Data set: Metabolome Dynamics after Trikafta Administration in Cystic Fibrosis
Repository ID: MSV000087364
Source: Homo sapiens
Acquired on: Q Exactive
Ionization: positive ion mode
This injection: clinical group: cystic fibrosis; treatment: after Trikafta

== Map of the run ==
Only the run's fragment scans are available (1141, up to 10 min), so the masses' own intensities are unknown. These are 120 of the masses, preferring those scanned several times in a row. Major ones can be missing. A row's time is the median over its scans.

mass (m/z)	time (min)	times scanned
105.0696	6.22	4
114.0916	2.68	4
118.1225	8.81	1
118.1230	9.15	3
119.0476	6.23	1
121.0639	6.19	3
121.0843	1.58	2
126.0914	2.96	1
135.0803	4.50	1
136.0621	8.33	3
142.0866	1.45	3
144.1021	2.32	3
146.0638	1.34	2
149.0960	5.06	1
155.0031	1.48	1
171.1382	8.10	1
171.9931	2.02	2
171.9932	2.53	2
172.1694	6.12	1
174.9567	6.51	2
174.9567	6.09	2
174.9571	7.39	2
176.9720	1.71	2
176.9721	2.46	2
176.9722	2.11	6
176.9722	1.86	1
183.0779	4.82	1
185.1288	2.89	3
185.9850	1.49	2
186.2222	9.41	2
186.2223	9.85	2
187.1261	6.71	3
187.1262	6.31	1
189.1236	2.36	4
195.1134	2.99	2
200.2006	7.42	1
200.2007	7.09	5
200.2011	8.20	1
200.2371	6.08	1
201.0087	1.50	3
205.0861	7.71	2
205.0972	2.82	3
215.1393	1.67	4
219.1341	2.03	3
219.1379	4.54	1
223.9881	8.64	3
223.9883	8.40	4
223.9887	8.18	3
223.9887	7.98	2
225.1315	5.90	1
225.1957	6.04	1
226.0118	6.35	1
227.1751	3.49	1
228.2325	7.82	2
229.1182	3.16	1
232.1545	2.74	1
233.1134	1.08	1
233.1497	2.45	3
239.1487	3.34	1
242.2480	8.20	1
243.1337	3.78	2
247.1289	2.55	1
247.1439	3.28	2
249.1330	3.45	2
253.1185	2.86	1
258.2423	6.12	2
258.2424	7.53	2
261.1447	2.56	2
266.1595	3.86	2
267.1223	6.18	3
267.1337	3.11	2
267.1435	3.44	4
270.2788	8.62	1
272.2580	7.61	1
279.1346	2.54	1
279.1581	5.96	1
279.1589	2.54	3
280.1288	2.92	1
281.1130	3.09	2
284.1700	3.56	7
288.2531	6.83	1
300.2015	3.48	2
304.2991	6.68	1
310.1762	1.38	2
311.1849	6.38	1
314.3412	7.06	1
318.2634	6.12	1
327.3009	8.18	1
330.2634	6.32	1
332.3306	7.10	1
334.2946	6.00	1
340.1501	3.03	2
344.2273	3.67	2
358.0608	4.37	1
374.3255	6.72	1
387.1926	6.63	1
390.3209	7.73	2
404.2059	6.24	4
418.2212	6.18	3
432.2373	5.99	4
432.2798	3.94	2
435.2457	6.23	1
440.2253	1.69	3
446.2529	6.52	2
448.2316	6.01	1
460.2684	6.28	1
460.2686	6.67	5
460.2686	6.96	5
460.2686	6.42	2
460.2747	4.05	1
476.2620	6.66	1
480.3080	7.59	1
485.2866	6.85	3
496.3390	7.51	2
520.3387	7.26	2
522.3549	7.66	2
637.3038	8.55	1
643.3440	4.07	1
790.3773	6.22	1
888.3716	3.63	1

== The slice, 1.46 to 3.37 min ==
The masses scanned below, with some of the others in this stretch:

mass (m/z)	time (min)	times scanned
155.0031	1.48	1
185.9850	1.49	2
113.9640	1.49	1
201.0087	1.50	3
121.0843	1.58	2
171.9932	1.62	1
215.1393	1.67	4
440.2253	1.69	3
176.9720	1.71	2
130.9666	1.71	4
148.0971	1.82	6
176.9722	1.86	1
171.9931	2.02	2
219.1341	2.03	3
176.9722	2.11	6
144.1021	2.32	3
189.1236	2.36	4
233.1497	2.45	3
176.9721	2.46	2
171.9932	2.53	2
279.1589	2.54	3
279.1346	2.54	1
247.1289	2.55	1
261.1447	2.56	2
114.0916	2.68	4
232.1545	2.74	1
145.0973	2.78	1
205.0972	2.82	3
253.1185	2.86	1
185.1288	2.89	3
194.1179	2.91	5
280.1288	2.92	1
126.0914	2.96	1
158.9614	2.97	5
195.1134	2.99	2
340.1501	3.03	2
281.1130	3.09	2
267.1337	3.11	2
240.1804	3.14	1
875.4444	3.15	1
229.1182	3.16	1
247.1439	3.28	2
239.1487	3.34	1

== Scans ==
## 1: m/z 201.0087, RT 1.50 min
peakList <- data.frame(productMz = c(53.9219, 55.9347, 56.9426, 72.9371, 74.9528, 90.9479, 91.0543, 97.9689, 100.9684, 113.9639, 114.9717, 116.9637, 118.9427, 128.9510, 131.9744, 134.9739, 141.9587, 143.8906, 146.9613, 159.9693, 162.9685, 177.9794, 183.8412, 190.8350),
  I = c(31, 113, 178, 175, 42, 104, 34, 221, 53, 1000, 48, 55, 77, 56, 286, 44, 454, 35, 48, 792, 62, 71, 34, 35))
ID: Reads as inorganic or metal-containing ion. Estimated probability 0.80.

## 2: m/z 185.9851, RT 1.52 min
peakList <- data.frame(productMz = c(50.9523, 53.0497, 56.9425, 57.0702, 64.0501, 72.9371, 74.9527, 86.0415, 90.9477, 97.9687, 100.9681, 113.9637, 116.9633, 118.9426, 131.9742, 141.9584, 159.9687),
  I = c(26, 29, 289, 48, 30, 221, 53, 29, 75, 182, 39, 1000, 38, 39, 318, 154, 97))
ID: Reads as inorganic or metal-containing ion. Estimated probability 0.80.

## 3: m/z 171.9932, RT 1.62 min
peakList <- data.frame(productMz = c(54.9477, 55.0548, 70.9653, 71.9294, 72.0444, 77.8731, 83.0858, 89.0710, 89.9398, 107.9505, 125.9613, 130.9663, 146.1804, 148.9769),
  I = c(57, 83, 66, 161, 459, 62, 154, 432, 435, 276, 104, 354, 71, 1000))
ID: Reads as inorganic or metal-containing ion. Estimated probability 0.80.

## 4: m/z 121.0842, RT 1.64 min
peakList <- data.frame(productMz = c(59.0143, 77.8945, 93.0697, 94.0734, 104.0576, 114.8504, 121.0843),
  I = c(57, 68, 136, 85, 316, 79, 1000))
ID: Mass differences fit NH3 to 104.0576, HCN to 94.0734.

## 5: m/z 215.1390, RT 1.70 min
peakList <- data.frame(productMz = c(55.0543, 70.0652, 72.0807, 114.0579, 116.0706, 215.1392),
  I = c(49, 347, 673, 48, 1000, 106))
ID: [M+H]+ of C10H18N2O3; probably Valylproline, CC(C)C(N)C(=O)N1CCCC1C(=O)O or a near isomer. Estimated probability 0.77. Class: Carboxylic acids and derivatives.
Peak assignments: 55.0543 C4H7+; 70.0652 C4H8N+; 72.0807 C4H10N+; 116.0706 C5H10NO2+; 215.1392 C10H19N2O3+ (precursor)

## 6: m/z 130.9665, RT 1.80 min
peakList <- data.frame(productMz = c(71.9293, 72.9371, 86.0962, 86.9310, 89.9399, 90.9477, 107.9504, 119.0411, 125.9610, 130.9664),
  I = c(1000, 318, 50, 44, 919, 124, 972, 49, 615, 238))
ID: Reads as inorganic or metal-containing ion. Estimated probability 0.80.

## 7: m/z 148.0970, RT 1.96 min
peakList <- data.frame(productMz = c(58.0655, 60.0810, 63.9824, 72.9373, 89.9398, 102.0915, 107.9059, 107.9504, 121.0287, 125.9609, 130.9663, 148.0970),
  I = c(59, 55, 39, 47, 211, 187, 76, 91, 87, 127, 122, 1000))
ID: The ion is C6H14NO3+. A better scan would help confirm this.

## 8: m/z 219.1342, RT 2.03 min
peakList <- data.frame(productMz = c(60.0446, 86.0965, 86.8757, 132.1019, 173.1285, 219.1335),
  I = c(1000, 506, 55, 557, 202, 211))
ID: Tentatively Serylleucine, CC(C)CC(NC(=O)C(N)CO)C(=O)O or a related isomer (C9H18N2O4, [M+H]+). Estimated probability 0.65. Class: Carboxylic acids and derivatives.
Peak assignments: 60.0446 C2H6NO+; 86.0965 C5H12N+; 132.1019 C6H14NO2+; 173.1285 C8H17N2O2+; 219.1335 C9H19N2O4+ (precursor)

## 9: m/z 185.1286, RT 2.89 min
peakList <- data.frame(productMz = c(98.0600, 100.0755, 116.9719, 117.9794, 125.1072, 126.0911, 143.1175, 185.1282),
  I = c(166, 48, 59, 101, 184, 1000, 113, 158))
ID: [M+H]+ of C9H16N2O2, probably N-[3-(2-oxopyrrolidin-1-yl)propyl]acetamide, CC(=O)NCCCN1CCCC1=O. Estimated probability 0.76. Class: Pyrrolidines.
Peak assignments: 98.0600 C5H8NO+; 100.0755 C5H10NO+; 125.1072 C7H13N2+; 126.0911 C7H12NO+ (*CCCN1CCCC1=O); 143.1175 C7H15N2O+; 185.1282 C9H17N2O2+ (precursor)
Chance of each structure for C9H16N2O2 [M+H]+: N-[3-(2-oxopyrrolidin-1-yl)propyl]acetamide, CC(=O)NCCCN1CCCC1=O: 0.76; other: 0.24

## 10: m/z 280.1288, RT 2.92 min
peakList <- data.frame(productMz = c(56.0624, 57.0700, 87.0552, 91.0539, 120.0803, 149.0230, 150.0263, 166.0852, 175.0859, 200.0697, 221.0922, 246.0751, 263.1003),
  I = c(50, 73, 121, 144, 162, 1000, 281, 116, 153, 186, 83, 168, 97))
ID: [M+H]+ of C13H17N3O4; probably asparaginyl-phenylalanine, NC(=O)CC(N)C(=O)NC(Cc1ccccc1)C(=O)O or a near isomer. Estimated probability 0.82. Class: Carboxylic acids and derivatives.
Peak assignments: 57.0700 C4H9+; 87.0552 C3H7N2O+; 91.0539 C7H7+; 120.0803 C8H10N+; 149.0230 C8H5O3+; 166.0852 C9H12NO2+; 175.0859 C10H11N2O+; 200.0697 C12H10NO2+; 221.0922 C11H13N2O3+

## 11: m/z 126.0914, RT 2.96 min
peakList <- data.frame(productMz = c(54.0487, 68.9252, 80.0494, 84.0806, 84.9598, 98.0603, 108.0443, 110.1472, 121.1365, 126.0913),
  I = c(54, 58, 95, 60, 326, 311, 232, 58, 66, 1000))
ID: The ion is C7H12NO+. A better scan would help confirm this.

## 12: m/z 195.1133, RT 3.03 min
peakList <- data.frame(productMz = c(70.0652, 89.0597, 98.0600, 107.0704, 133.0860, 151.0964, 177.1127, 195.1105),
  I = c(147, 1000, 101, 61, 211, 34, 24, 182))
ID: Ion formula probably C10H15N2O2+. Estimated probability 0.88.
Peak assignments: 70.0652 C4H8N+; 98.0600 C5H8NO+; 195.1105 C10H15N2O2+ (precursor)
Chance of each structure for C10H14N2O2 [M+H]+: O=C1C2CCCN2C(=O)C2CCCN12: 0.17; other: 0.83

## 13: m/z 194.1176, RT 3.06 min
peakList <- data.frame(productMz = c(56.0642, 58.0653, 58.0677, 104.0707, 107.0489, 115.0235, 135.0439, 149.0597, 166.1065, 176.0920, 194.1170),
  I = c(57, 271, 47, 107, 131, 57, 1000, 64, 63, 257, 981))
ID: Tentatively (4-carboxyphenyl)methyl-trimethylazanium, C[N+](C)(C)Cc1ccc(C(=O)O)cc1 (C11H16NO2, [M]+). Estimated probability 0.55.
Peak assignments: 58.0653 C3H8N+; 104.0707 C4H10NO2+; 107.0489 C7H7O+; 135.0439 C8H7O2+; 149.0597 C9H9O2+; 194.1170 C11H16NO2+ (precursor)
Chance of each structure for C11H16NO2 [M]+: (4-carboxyphenyl)methyl-trimethylazanium, C[N+](C)(C)Cc1ccc(C(=O)O)cc1: 0.55; (3-carboxyphenyl)methyl-trimethylazanium, C[N+](C)(C)Cc1cccc(C(=O)O)c1: 0.06; other: 0.39

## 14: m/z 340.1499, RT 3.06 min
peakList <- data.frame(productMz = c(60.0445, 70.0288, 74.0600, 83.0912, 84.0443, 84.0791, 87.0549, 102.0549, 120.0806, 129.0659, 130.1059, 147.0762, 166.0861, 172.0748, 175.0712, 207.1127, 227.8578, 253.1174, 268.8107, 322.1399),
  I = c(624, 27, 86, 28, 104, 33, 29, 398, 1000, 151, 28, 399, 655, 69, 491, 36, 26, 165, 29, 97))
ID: Tentatively Ser-Ser-Phe, NC(CO)C(=O)NC(CO)C(=O)NC(Cc1ccccc1)C(=O)O or a related isomer (C15H21N3O6, [M+H]+). Estimated probability 0.62. Class: Polypeptides.
Peak assignments: 60.0445 C2H6NO+; 74.0600 C3H8NO+; 84.0443 C4H6NO+; 102.0549 C4H8NO2+; 120.0806 C8H10N+; 129.0659 C5H9N2O2+; 147.0762 C5H11N2O3+; 166.0861 C9H12NO2+; 172.0748 C11H10NO+; 175.0712 C6H11N2O4+; 253.1174 C12H17N2O4+; 322.1399 C15H20N3O5+

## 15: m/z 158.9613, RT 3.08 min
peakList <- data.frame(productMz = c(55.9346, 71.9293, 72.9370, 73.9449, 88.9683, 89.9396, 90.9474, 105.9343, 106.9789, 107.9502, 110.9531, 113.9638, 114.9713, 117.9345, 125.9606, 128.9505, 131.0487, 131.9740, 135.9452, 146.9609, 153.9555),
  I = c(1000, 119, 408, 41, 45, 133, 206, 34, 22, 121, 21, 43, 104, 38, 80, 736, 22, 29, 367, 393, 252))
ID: Reads as salt cluster ion. Estimated probability 0.80.

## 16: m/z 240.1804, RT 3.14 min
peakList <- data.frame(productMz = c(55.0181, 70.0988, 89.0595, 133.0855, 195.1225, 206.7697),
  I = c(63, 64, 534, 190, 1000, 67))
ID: [M+NH4]+ of C10H22O5, probably 3,6,9,12-Tetraoxatetradecan-1-ol, CCOCCOCCOCCOCCO. Estimated probability 0.71. Class: Organooxygen compounds.
Peak assignments: 55.0181 C3H3O+; 89.0595 C4H9O2+; 195.1225 C8H19O5+
Chance of each structure for C10H22O5 [M+NH4]+: 3,6,9,12-Tetraoxatetradecan-1-ol, CCOCCOCCOCCOCCO: 0.71; other: 0.29

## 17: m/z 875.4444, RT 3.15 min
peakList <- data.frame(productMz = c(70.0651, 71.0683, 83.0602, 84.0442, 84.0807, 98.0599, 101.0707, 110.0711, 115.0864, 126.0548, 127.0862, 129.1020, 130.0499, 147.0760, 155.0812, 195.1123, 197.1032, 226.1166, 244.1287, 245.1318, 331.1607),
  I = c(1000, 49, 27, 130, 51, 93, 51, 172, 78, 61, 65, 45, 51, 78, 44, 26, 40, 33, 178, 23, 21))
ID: Small ions: 147.0760 C5H11N2O3+, 130.0499 C5H8NO3+, 127.0862 C6H11N2O+, 126.0548 C6H8NO2+, 115.0864 C5H11N2O+, 110.0711 C5H8N3+, 101.0707 C4H9N2O+, 98.0599 C5H8NO+, 84.0807 C5H10N+, 84.0442 C4H6NO+, 70.0651 C4H8N+.

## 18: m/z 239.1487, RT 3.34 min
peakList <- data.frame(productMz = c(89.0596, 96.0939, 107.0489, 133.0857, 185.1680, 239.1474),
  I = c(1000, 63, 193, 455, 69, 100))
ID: Tentatively pentaethylene glycol, OCCOCCOCCOCCOCCO (C10H22O6, [M+H]+). Estimated probability 0.65. Class: Organooxygen compounds.
Peak assignments: 89.0596 C4H9O2+; 107.0489 C7H7O+; 133.0857 C6H13O3+; 239.1474 C10H23O6+ (precursor)
Chance of each structure for C10H22O6 [M+H]+: pentaethylene glycol, OCCOCCOCCOCCOCCO: 0.65; other: 0.35

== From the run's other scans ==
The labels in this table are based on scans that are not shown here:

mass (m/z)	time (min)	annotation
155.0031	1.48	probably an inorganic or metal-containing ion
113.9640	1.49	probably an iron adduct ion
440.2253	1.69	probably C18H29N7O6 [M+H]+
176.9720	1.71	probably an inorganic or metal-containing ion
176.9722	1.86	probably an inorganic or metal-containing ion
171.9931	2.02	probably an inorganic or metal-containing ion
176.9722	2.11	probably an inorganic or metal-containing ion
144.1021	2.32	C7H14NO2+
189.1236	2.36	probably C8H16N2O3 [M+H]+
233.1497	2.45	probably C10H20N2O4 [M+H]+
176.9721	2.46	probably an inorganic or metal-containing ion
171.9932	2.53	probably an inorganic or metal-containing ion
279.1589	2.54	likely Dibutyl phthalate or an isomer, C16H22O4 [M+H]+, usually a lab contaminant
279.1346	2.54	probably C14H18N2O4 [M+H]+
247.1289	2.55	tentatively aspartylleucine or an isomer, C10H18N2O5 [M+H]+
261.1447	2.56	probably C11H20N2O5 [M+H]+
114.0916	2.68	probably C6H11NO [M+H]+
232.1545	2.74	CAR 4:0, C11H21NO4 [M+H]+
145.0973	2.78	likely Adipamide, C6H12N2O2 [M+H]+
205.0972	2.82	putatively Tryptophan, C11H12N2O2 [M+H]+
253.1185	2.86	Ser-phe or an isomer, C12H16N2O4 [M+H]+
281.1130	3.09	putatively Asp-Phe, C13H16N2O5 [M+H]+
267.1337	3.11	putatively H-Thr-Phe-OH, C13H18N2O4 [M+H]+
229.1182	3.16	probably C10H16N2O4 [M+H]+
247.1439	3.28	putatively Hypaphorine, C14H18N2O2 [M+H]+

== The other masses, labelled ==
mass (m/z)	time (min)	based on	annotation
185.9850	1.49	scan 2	probably an inorganic or metal-containing ion
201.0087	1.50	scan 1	probably an inorganic or metal-containing ion
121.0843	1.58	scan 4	no label
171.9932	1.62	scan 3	probably an inorganic or metal-containing ion
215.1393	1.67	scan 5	likely Valylproline or an isomer, C10H18N2O3 [M+H]+
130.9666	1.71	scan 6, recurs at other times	probably an inorganic or metal-containing ion (perhaps background, or a peak's tail)
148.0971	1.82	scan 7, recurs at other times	probably C6H14NO3+ (perhaps background, or a peak's tail)
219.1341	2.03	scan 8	tentatively Serylleucine or an isomer, C9H18N2O4 [M+H]+
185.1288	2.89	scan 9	likely N-[3-(2-oxopyrrolidin-1-yl)propyl]acetamide, C9H16N2O2 [M+H]+
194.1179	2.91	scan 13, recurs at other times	tentatively (4-carboxyphenyl)methyl-trimethylazanium, C11H16NO2 [M]+, usually a lab contaminant (perhaps background, or a peak's tail)
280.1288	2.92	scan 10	likely asparaginyl-phenylalanine or an isomer, C13H17N3O4 [M+H]+
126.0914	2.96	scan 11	probably C7H12NO+
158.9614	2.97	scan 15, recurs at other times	probably a salt cluster ion (perhaps background, or a peak's tail)
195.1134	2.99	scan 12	tentatively C10H15N2O2+
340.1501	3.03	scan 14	tentatively Ser-Ser-Phe or an isomer, C15H21N3O6 [M+H]+
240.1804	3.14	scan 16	likely 3,6,9,12-Tetraoxatetradecan-1-ol, C10H22O5 [M+NH4]+, usually a lab contaminant
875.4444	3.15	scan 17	no label
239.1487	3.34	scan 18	tentatively pentaethylene glycol, C10H22O6 [M+H]+, usually a lab contaminant